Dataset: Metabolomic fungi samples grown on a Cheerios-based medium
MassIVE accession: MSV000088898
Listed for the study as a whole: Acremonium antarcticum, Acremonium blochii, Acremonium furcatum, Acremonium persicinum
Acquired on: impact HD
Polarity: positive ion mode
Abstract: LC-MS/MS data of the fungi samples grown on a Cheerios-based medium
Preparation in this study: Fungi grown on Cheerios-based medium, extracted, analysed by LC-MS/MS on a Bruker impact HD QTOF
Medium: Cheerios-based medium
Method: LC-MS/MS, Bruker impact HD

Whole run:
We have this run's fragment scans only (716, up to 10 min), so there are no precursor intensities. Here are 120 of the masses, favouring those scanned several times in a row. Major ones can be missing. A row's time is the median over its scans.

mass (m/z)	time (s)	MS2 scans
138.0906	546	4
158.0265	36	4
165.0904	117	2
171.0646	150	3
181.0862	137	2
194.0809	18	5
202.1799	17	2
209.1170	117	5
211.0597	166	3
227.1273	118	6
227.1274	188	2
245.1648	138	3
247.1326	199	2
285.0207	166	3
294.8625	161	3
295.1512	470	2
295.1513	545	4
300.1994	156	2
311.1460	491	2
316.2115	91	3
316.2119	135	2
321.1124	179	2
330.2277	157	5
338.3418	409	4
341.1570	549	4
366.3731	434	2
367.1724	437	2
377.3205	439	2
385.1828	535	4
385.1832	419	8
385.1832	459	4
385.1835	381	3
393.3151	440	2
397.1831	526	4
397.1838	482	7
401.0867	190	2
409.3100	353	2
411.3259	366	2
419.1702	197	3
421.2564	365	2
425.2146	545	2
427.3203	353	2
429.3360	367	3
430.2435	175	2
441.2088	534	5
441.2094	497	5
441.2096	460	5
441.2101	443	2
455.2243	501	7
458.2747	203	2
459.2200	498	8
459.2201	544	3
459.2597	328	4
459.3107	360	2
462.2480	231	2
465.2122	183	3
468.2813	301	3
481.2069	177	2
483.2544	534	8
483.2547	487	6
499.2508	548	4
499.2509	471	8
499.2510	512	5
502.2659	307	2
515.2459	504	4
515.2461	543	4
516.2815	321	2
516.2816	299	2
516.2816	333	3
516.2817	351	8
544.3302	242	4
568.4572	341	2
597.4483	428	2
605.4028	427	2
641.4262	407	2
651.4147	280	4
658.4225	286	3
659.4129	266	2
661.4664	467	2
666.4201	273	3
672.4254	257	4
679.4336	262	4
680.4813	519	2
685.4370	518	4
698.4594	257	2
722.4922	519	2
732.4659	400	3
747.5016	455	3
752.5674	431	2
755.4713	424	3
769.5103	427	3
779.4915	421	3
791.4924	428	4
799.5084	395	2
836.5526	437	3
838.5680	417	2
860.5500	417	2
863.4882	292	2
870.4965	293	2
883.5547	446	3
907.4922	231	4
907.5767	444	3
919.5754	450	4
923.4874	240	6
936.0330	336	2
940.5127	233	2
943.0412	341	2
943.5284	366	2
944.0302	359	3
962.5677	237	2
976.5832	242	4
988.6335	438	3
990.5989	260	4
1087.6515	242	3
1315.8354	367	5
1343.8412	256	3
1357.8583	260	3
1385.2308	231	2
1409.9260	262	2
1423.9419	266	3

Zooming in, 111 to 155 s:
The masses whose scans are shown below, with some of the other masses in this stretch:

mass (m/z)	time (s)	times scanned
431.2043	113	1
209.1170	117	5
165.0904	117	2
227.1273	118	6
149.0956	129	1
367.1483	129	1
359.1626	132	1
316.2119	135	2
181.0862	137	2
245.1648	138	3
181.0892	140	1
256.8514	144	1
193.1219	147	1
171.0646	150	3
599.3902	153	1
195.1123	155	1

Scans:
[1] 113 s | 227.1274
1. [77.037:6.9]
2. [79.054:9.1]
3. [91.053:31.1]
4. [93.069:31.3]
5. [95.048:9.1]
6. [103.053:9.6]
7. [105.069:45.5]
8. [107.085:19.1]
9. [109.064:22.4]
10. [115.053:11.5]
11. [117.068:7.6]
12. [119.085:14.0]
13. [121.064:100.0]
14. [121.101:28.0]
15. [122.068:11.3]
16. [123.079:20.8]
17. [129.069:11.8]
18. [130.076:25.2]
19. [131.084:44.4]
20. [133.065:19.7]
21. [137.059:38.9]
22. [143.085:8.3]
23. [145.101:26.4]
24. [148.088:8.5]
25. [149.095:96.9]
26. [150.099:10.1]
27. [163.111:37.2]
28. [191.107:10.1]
Likely formula C12H18O4 ([M+H]+, ion C12H19O4+). Estimated probability 0.98.
Assigned peaks: 77.037 = C6H5+ (C6H14O4 lost) | 79.054 = C6H7+ (C6H12O4 lost) | 91.053 = C7H7+ (C5H12O4 lost) | 93.069 = C7H9+ (C5H10O4 lost) | 95.048 = C6H7O+ (C6H12O3 lost) | 103.053 = C8H7+ | 105.069 = C8H9+ (C4H10O4 lost) | 107.085 = C8H11+ (C4H8O4 lost) | 109.064 = C7H9O+ (C5H10O3 lost) | 115.053 = C9H7+ | 117.068 = C9H9+ | 119.085 = C9H11+ (C3H8O4 lost) | 121.064 = C8H9O+ (C4H10O3 lost) | 121.101 = C9H13+ (C3H6O4 lost) | 123.079 = C8H11O+ (C4H8O3 lost) | 129.069 = C10H9+ | 131.084 = C10H11+ | 133.065 = C9H9O+ | 137.059 = C8H9O2+ (C4H10O2 lost) | 143.085 = C11H11+ | 145.101 = C11H13+ | 149.095 = C10H13O+ (C2H6O3 lost) | 163.111 = C11H15O+ (CH2O2 + H2O lost) | 191.107 = C12H15O2+ (2 H2O lost)
Ranked candidates for C12H18O4 [M+H]+: acremine A, CC(C)(O)C=CC1=CC(=O)C(C)(O)CC1O (10%) | other (90%)

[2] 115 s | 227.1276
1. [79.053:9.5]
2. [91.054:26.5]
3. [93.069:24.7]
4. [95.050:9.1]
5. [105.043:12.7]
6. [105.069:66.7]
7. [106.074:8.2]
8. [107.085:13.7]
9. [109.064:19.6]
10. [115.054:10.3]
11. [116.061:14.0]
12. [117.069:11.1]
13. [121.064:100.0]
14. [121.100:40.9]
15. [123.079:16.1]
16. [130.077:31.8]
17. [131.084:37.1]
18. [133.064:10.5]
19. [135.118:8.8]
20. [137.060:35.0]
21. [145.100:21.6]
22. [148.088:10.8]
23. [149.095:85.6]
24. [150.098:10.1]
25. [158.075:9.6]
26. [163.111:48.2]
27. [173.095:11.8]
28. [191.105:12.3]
Likely formula C12H18O4 ([M+H]+, ion C12H19O4+). Estimated probability 0.98.
Assigned peaks: 79.053 = C6H7+ (C6H12O4 lost) | 91.054 = C7H7+ (C5H12O4 lost) | 93.069 = C7H9+ (C5H10O4 lost) | 105.069 = C8H9+ (C4H10O4 lost) | 107.085 = C8H11+ (C4H8O4 lost) | 109.064 = C7H9O+ (C5H10O3 lost) | 115.054 = C9H7+ | 117.069 = C9H9+ | 121.064 = C8H9O+ (C4H10O3 lost) | 121.100 = C9H13+ (C3H6O4 lost) | 123.079 = C8H11O+ (C4H8O3 lost) | 131.084 = C10H11+ | 133.064 = C9H9O+ | 135.118 = C10H15+ (C2H4O4 lost) | 137.060 = C8H9O2+ (C4H10O2 lost) | 145.100 = C11H13+ | 149.095 = C10H13O+ (C2H6O3 lost) | 163.111 = C11H15O+ (CH2O2 + H2O lost) | 173.095 = C12H13O+ (3 H2O lost) | 191.105 = C12H15O2+ (2 H2O lost)
Ranked candidates for C12H18O4 [M+H]+: acremine A, CC(C)(O)C=CC1=CC(=O)C(C)(O)CC1O (10%) | other (90%)

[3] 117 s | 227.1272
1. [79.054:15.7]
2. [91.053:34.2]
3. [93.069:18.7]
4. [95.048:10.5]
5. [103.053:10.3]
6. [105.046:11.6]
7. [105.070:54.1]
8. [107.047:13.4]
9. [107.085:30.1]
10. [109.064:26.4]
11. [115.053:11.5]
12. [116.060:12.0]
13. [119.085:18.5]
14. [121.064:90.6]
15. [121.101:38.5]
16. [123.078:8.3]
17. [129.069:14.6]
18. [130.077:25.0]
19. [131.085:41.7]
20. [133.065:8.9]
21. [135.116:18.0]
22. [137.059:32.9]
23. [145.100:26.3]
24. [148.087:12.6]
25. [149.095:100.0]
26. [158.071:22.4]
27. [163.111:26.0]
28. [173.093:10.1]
Likely formula C12H18O4 ([M+H]+, ion C12H19O4+). Estimated probability 0.98.
Assigned peaks: 79.054 = C6H7+ (C6H12O4 lost) | 91.053 = C7H7+ (C5H12O4 lost) | 93.069 = C7H9+ (C5H10O4 lost) | 95.048 = C6H7O+ (C6H12O3 lost) | 103.053 = C8H7+ | 105.070 = C8H9+ (C4H10O4 lost) | 107.085 = C8H11+ (C4H8O4 lost) | 109.064 = C7H9O+ (C5H10O3 lost) | 115.053 = C9H7+ | 119.085 = C9H11+ (C3H8O4 lost) | 121.064 = C8H9O+ (C4H10O3 lost) | 121.101 = C9H13+ (C3H6O4 lost) | 129.069 = C10H9+ | 131.085 = C10H11+ | 133.065 = C9H9O+ | 135.116 = C10H15+ (C2H4O4 lost) | 137.059 = C8H9O2+ (C4H10O2 lost) | 145.100 = C11H13+ | 149.095 = C10H13O+ (C2H6O3 lost) | 163.111 = C11H15O+ (CH2O2 + H2O lost)
Ranked candidates for C12H18O4 [M+H]+: acremine A, CC(C)(O)C=CC1=CC(=O)C(C)(O)CC1O (10%) | other (90%)

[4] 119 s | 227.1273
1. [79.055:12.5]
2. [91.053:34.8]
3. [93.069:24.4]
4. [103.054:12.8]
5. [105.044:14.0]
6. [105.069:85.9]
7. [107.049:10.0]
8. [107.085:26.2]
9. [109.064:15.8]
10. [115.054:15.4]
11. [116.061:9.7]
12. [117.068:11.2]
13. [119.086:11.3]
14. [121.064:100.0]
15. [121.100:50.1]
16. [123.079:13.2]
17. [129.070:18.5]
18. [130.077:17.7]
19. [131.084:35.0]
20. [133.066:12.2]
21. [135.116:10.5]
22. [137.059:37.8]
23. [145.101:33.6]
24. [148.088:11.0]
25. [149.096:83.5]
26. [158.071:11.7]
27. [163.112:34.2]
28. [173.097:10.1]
Likely formula C12H18O4 ([M+H]+, ion C12H19O4+). Estimated probability 0.98.
Assigned peaks: 79.055 = C6H7+ (C6H12O4 lost) | 91.053 = C7H7+ (C5H12O4 lost) | 93.069 = C7H9+ (C5H10O4 lost) | 103.054 = C8H7+ | 105.069 = C8H9+ (C4H10O4 lost) | 107.049 = C7H7O+ (C5H12O3 lost) | 107.085 = C8H11+ (C4H8O4 lost) | 109.064 = C7H9O+ (C5H10O3 lost) | 115.054 = C9H7+ | 119.086 = C9H11+ (C3H8O4 lost) | 121.064 = C8H9O+ (C4H10O3 lost) | 121.100 = C9H13+ (C3H6O4 lost) | 123.079 = C8H11O+ (C4H8O3 lost) | 129.070 = C10H9+ | 131.084 = C10H11+ | 135.116 = C10H15+ (C2H4O4 lost) | 137.059 = C8H9O2+ (C4H10O2 lost) | 145.101 = C11H13+ | 149.096 = C10H13O+ (C2H6O3 lost) | 163.112 = C11H15O+ (CH2O2 + H2O lost)
Ranked candidates for C12H18O4 [M+H]+: acremine A, CC(C)(O)C=CC1=CC(=O)C(C)(O)CC1O (10%) | other (90%)

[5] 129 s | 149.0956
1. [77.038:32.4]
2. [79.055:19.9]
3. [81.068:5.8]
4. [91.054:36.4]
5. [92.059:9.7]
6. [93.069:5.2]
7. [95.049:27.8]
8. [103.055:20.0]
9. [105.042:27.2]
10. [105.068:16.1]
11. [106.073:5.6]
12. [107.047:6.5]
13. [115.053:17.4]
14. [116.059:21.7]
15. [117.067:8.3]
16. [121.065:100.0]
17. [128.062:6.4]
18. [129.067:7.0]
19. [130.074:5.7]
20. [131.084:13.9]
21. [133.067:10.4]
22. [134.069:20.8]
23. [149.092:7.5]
The ion is C10H13O+. Estimated probability 0.99.
Assigned peaks: 77.038 = C6H5+ (C4H8O lost) | 79.055 = C6H7+ (C4H6O lost) | 81.068 = C6H9+ (C4H4O lost) | 91.054 = C7H7+ (C3H6O lost) | 93.069 = C7H9+ (C3H4O lost) | 95.049 = C6H7O+ (C4H6 lost) | 105.068 = C8H9+ (C2H4O lost) | 115.053 = C9H7+ | 121.065 = C8H9O+ (C2H4 lost) | 131.084 = C10H11+ (H2O lost)

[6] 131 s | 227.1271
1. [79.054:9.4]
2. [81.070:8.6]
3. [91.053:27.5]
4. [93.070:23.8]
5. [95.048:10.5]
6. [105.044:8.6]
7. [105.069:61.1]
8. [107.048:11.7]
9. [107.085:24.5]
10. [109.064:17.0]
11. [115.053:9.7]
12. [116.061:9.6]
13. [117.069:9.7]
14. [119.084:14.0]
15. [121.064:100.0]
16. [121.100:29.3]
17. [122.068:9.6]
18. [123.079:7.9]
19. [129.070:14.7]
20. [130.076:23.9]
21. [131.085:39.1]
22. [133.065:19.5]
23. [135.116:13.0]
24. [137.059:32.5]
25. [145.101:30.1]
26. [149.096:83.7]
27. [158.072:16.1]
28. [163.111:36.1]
Likely formula C12H18O4 ([M+H]+, ion C12H19O4+). Estimated probability 0.98.
Assigned peaks: 79.054 = C6H7+ (C6H12O4 lost) | 81.070 = C6H9+ (C6H10O4 lost) | 91.053 = C7H7+ (C5H12O4 lost) | 93.070 = C7H9+ (C5H10O4 lost) | 95.048 = C6H7O+ (C6H12O3 lost) | 105.069 = C8H9+ (C4H10O4 lost) | 107.048 = C7H7O+ (C5H12O3 lost) | 107.085 = C8H11+ (C4H8O4 lost) | 109.064 = C7H9O+ (C5H10O3 lost) | 115.053 = C9H7+ | 117.069 = C9H9+ | 119.084 = C9H11+ (C3H8O4 lost) | 121.064 = C8H9O+ (C4H10O3 lost) | 121.100 = C9H13+ (C3H6O4 lost) | 123.079 = C8H11O+ (C4H8O3 lost) | 129.070 = C10H9+ | 131.085 = C10H11+ | 133.065 = C9H9O+ | 135.116 = C10H15+ (C2H4O4 lost) | 137.059 = C8H9O2+ (C4H10O2 lost) | 145.101 = C11H13+ | 149.096 = C10H13O+ (C2H6O3 lost) | 163.111 = C11H15O+ (CH2O2 + H2O lost)
Ranked candidates for C12H18O4 [M+H]+: acremine A, CC(C)(O)C=CC1=CC(=O)C(C)(O)CC1O (10%) | other (90%)

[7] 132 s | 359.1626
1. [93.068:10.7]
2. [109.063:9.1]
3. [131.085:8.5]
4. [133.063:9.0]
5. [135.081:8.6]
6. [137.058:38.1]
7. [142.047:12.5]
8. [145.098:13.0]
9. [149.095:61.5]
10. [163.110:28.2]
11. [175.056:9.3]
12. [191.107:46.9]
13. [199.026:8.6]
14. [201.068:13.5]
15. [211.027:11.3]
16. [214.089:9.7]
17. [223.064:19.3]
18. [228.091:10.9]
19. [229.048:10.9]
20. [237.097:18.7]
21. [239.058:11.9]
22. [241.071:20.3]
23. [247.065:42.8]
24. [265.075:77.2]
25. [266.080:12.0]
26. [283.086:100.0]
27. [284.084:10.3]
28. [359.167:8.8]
By mass alone: 135.081 C9H11O+, 131.085 C10H11+. Formula: undetermined. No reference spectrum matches.

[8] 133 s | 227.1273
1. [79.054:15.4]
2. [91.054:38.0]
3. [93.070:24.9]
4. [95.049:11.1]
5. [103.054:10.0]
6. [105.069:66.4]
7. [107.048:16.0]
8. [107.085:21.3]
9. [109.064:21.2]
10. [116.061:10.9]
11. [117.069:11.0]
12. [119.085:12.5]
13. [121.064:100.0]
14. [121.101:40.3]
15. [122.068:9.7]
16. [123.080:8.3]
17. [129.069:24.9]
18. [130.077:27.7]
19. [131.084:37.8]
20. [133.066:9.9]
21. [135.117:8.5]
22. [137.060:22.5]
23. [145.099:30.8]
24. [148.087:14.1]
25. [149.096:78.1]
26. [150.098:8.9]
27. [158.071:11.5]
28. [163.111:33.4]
Likely formula C12H18O4 ([M+H]+, ion C12H19O4+). Estimated probability 0.98.
Assigned peaks: 79.054 = C6H7+ (C6H12O4 lost) | 91.054 = C7H7+ (C5H12O4 lost) | 93.070 = C7H9+ (C5H10O4 lost) | 95.049 = C6H7O+ (C6H12O3 lost) | 103.054 = C8H7+ | 105.069 = C8H9+ (C4H10O4 lost) | 107.048 = C7H7O+ (C5H12O3 lost) | 107.085 = C8H11+ (C4H8O4 lost) | 109.064 = C7H9O+ (C5H10O3 lost) | 117.069 = C9H9+ | 119.085 = C9H11+ (C3H8O4 lost) | 121.064 = C8H9O+ (C4H10O3 lost) | 121.101 = C9H13+ (C3H6O4 lost) | 123.080 = C8H11O+ (C4H8O3 lost) | 129.069 = C10H9+ | 131.084 = C10H11+ | 135.117 = C10H15+ (C2H4O4 lost) | 137.060 = C8H9O2+ (C4H10O2 lost) | 145.099 = C11H13+ | 149.096 = C10H13O+ (C2H6O3 lost) | 163.111 = C11H15O+ (CH2O2 + H2O lost)
Ranked candidates for C12H18O4 [M+H]+: acremine A, CC(C)(O)C=CC1=CC(=O)C(C)(O)CC1O (10%) | other (90%)

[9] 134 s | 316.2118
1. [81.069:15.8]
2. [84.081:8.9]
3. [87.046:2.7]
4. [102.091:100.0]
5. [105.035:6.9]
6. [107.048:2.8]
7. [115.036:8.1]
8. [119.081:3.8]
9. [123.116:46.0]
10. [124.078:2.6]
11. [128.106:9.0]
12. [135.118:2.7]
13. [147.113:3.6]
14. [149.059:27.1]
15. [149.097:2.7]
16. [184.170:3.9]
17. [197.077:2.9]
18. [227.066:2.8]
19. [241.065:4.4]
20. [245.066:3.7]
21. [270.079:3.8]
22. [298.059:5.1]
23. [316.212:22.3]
Likely formula C16H29NO5 ([M+H]+, ion C16H30NO5+). Estimated probability 0.87. Class: Fatty Acyls.
Assigned peaks: 81.069 = C6H9+ | 84.081 = C5H10N+ | 102.091 = C5H12NO+ | 123.116 = C9H15+ (C7H15NO5 lost) | 128.106 = C7H14NO+ (C9H16O4 lost) | 149.059 = C9H9O2+ | 316.212 = C16H30NO5+ (precursor)
Ranked candidates for C16H29NO5 [M+H]+: COC(=O)CCC(=O)OCCN1C(C)(C)CC(O)CC1(C)C (21%) | COC(=O)CCC(=O)OC1CC(C)(C)N(CCO)C(C)(C)C1 (in silico) (6%) | other (73%)

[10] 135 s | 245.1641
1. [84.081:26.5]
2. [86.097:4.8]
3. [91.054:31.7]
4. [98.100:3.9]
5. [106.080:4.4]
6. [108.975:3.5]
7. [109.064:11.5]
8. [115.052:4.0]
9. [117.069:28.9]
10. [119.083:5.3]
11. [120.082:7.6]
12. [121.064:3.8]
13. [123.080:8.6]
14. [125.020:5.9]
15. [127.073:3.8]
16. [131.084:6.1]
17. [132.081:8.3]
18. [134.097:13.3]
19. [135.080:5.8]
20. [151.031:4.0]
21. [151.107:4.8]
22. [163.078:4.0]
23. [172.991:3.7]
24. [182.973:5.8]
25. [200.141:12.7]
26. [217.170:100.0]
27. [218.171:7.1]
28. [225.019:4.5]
Likely formula C15H20N2O ([M+H]+, ion C15H21N2O+). Estimated probability 0.94. Class: Carboxylic acids and derivatives.
Assigned peaks: 84.081 = C5H10N+ (C10H11NO lost) | 86.097 = C5H12N+ (C10H9NO lost) | 91.054 = C7H7+ (C8H14N2O lost) | 109.064 = C7H9O+ (C8H12N2 lost) | 117.069 = C9H9+ (C6H12N2O lost) | 123.080 = C8H11O+ (C7H10N2 lost) | 131.084 = C10H11+ (C5H10N2O lost) | 132.081 = C9H10N+ (C6H11NO lost) | 135.080 = C9H11O+ (C6H10N2 lost) | 200.141 = C14H18N+ (CH3NO lost) | 217.170 = C14H21N2+ (CO lost)
Ranked candidates for C15H20N2O [M+H]+: Verruculotoxin, OC1=NC(Cc2ccccc2)CN2CCCCC12 (35%) | other (65%)

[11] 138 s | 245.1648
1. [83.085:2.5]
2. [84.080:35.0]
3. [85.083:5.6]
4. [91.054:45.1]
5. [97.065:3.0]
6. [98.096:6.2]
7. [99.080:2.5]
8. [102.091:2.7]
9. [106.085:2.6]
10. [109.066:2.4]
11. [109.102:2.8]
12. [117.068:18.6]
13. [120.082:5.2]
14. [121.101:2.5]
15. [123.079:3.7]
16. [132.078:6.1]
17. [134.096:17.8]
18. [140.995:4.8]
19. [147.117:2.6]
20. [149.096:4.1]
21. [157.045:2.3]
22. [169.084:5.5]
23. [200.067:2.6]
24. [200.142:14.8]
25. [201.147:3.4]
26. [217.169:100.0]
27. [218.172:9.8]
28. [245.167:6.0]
Likely formula C15H20N2O ([M+H]+, ion C15H21N2O+). Estimated probability 0.95. Class: Carboxylic acids and derivatives.
Assigned peaks: 84.080 = C5H10N+ (C10H11NO lost) | 91.054 = C7H7+ (C8H14N2O lost) | 98.096 = C6H12N+ (C9H9NO lost) | 117.068 = C9H9+ (C6H12N2O lost) | 120.082 = C8H10N+ (C7H11NO lost) | 134.096 = C9H12N+ (C6H9NO lost) | 149.096 = C10H13O+ (C5H8N2 lost) | 200.142 = C14H18N+ (CH3NO lost) | 217.169 = C14H21N2+ (CO lost)
Ranked candidates for C15H20N2O [M+H]+: Verruculotoxin, OC1=NC(Cc2ccccc2)CN2CCCCC12 (36%) | other (64%)

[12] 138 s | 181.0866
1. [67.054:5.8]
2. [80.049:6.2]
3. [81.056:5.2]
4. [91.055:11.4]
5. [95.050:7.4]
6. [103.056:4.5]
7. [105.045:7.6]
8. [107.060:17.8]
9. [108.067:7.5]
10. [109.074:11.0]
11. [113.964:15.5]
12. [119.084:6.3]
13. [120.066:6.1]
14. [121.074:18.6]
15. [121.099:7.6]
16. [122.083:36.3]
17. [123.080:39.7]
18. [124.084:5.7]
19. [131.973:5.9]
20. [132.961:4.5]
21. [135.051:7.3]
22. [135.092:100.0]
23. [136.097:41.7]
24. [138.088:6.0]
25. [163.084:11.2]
Best ion formula, uncertain: C10H13O3+. This scan alone may not settle the call. Much of the strong signal is not assigned to this ion.

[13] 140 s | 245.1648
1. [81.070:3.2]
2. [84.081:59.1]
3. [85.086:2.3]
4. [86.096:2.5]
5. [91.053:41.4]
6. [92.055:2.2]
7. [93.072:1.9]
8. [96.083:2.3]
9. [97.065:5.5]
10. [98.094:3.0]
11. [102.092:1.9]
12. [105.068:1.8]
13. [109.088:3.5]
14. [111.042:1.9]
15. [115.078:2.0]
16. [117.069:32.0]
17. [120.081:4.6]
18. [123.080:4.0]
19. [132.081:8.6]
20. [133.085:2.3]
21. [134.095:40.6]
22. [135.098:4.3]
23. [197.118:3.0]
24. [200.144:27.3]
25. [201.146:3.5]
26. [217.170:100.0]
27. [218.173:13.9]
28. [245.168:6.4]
Likely formula C15H20N2O ([M+H]+, ion C15H21N2O+). Estimated probability 0.96. Class: Carboxylic acids and derivatives.
Assigned peaks: 84.081 = C5H10N+ (C10H11NO lost) | 91.053 = C7H7+ (C8H14N2O lost) | 97.065 = C6H9O+ (C9H12N2 lost) | 117.069 = C9H9+ (C6H12N2O lost) | 120.081 = C8H10N+ (C7H11NO lost) | 123.080 = C8H11O+ (C7H10N2 lost) | 132.081 = C9H10N+ (C6H11NO lost) | 134.095 = C9H12N+ (C6H9NO lost) | 200.144 = C14H18N+ (CH3NO lost) | 217.170 = C14H21N2+ (CO lost)
Ranked candidates for C15H20N2O [M+H]+: Verruculotoxin, OC1=NC(Cc2ccccc2)CN2CCCCC12 (36%) | other (64%)

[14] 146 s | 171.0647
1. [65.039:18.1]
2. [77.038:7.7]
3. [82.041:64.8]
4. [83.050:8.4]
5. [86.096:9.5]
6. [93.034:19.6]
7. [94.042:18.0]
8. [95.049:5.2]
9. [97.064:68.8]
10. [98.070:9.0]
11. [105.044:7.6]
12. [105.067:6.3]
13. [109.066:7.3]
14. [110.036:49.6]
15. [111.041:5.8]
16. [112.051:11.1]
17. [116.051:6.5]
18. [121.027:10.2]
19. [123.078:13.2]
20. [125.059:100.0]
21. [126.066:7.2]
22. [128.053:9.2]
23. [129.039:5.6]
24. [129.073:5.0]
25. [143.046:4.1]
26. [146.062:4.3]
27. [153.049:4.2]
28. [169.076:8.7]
Likely formula C8H10O4 ([M+H]+, ion C8H11O4+). Estimated probability 0.98.
Assigned peaks: 65.039 = C5H5+ (C3H6O4 lost) | 77.038 = C6H5+ (C2H6O4 lost) | 83.050 = C5H7O+ (C3H4O3 lost) | 93.034 = C6H5O+ (C2H6O3 lost) | 95.049 = C6H7O+ (C2H4O3 lost) | 97.064 = C6H9O+ (C2H2O3 lost) | 121.027 = C7H5O2+ | 125.059 = C7H9O2+ (CH2O2 lost)
Ranked candidates for C8H10O4 [M+H]+: Penicillic acid, C=C(C)C(=O)C(=CC(=O)O)OC (46%) | 5-hydroxy-4-methoxy-5-prop-1-en-2-ylfuran-2-one, C=C(C)C1(O)OC(=O)C=C1OC (8%) | Aspersclerotiorone G, C=C(OC)C1(O)OC(=O)C=C1C (6%) | 3-methoxy-6,6-dimethylpyran-2,5-dione, COC1=CC(=O)C(C)(C)OC1=O (5%) | other (35%)

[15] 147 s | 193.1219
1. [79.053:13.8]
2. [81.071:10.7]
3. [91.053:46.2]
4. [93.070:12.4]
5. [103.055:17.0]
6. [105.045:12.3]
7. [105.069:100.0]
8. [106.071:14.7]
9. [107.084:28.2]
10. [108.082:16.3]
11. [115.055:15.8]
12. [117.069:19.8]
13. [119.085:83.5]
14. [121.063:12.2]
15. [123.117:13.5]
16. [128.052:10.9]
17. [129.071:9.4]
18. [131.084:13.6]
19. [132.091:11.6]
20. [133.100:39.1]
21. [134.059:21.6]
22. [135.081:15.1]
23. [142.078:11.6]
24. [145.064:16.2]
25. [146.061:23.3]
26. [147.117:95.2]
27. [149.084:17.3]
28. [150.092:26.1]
The ion is C12H17O2+. Estimated probability 1.00.
Assigned peaks: 79.053 = C6H7+ (C6H10O2 lost) | 91.053 = C7H7+ (C5H10O2 lost) | 93.070 = C7H9+ (C5H8O2 lost) | 103.055 = C8H7+ (C4H10O2 lost) | 105.069 = C8H9+ (C4H8O2 lost) | 107.084 = C8H11+ (C4H6O2 lost) | 117.069 = C9H9+ (C3H8O2 lost) | 119.085 = C9H11+ (C3H6O2 lost) | 121.063 = C8H9O+ (C4H8O lost) | 123.117 = C9H15+ (C3H2O2 lost) | 131.084 = C10H11+ (C2H6O2 lost) | 133.100 = C10H13+ (C2H4O2 lost) | 135.081 = C9H11O+ (C3H6O lost) | 145.064 = C10H9O+ | 147.117 = C11H15+ (CH2O2 lost)

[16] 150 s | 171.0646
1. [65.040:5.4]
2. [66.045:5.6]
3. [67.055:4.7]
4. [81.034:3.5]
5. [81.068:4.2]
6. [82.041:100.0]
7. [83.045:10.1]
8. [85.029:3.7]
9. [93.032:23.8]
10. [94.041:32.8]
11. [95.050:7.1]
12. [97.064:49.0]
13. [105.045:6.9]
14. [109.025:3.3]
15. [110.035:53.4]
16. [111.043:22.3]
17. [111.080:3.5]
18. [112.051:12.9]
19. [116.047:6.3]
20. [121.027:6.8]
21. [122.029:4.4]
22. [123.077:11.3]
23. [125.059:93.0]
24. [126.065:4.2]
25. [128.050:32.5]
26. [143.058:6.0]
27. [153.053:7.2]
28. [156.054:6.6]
Likely formula C8H10O4 ([M+H]+, ion C8H11O4+). Estimated probability 0.98.
Assigned peaks: 65.040 = C5H5+ (C3H6O4 lost) | 67.055 = C5H7+ (C3H4O4 lost) | 93.032 = C6H5O+ (C2H6O3 lost) | 95.050 = C6H7O+ (C2H4O3 lost) | 97.064 = C6H9O+ (C2H2O3 lost) | 111.043 = C6H7O2+ (C2H4O2 lost) | 121.027 = C7H5O2+ | 125.059 = C7H9O2+ (CH2O2 lost) | 153.053 = C8H9O3+ (H2O lost)
Ranked candidates for C8H10O4 [M+H]+: Penicillic acid, C=C(C)C(=O)C(=CC(=O)O)OC (46%) | 5-hydroxy-4-methoxy-5-prop-1-en-2-ylfuran-2-one, C=C(C)C1(O)OC(=O)C=C1OC (8%) | Aspersclerotiorone G, C=C(OC)C1(O)OC(=O)C=C1C (6%) | 3-methoxy-6,6-dimethylpyran-2,5-dione, COC1=CC(=O)C(C)(C)OC1=O (5%) | other (35%)

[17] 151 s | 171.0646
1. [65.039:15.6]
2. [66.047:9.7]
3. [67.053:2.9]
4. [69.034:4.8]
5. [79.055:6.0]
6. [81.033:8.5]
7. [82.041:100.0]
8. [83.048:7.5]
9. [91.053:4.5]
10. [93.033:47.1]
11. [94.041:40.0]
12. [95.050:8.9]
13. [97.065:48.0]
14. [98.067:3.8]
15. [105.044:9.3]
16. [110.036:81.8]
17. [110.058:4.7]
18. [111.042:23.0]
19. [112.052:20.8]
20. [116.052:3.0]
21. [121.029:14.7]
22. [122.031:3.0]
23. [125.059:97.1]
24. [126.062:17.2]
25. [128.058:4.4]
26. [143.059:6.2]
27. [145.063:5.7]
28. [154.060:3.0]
Likely formula C8H10O4 ([M+H]+, ion C8H11O4+). Estimated probability 0.99.
Assigned peaks: 65.039 = C5H5+ (C3H6O4 lost) | 69.034 = C4H5O+ (C4H6O3 lost) | 81.033 = C5H5O+ (C3H6O3 lost) | 83.048 = C5H7O+ (C3H4O3 lost) | 91.053 = C7H7+ (CH4O4 lost) | 93.033 = C6H5O+ (C2H6O3 lost) | 97.065 = C6H9O+ (C2H2O3 lost) | 121.029 = C7H5O2+ | 125.059 = C7H9O2+ (CH2O2 lost)
Ranked candidates for C8H10O4 [M+H]+: Penicillic acid, C=C(C)C(=O)C(=CC(=O)O)OC (47%) | 5-hydroxy-4-methoxy-5-prop-1-en-2-ylfuran-2-one, C=C(C)C1(O)OC(=O)C=C1OC (8%) | Aspersclerotiorone G, C=C(OC)C1(O)OC(=O)C=C1C (6%) | 3-methoxy-6,6-dimethylpyran-2,5-dione, COC1=CC(=O)C(C)(C)OC1=O (5%) | other (34%)

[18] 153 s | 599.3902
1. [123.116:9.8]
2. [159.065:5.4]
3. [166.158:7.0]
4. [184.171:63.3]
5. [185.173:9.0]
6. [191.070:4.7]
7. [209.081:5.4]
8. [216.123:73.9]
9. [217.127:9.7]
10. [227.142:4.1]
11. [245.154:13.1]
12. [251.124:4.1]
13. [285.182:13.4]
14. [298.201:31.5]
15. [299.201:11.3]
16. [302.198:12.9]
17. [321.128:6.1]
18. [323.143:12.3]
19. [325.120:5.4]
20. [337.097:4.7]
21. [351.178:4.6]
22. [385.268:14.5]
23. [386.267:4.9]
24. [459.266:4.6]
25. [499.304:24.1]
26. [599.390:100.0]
By mass alone: 166.158 C11H20N+, 123.116 C9H15+. Formula: undetermined. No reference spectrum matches.

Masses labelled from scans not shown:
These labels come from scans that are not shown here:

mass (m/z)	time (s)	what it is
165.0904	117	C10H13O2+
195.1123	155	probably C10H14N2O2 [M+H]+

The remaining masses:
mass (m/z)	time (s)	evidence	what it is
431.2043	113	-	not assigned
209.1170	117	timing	probably [M+H-H2O]+ of the molecule that gives 227.1273 (C12H18O4)
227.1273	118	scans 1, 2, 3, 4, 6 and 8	probably C12H18O4 [M+H]+
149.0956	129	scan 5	C10H13O+
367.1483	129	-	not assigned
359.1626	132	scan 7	not assigned
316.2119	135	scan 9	probably C16H29NO5 [M+H]+
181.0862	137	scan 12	tentatively C10H13O3+ (the spectrum may be mixed)
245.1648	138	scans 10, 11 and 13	probably C15H20N2O [M+H]+
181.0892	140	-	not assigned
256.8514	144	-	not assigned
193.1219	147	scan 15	C12H17O2+
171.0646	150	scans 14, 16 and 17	probably C8H10O4 [M+H]+
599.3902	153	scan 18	not assigned

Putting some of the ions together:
- At 118 s, 2 masses probably come from one molecule, C12H18O4: 227.1273 [M+H]+ and 209.1170 [M+H-H2O]+.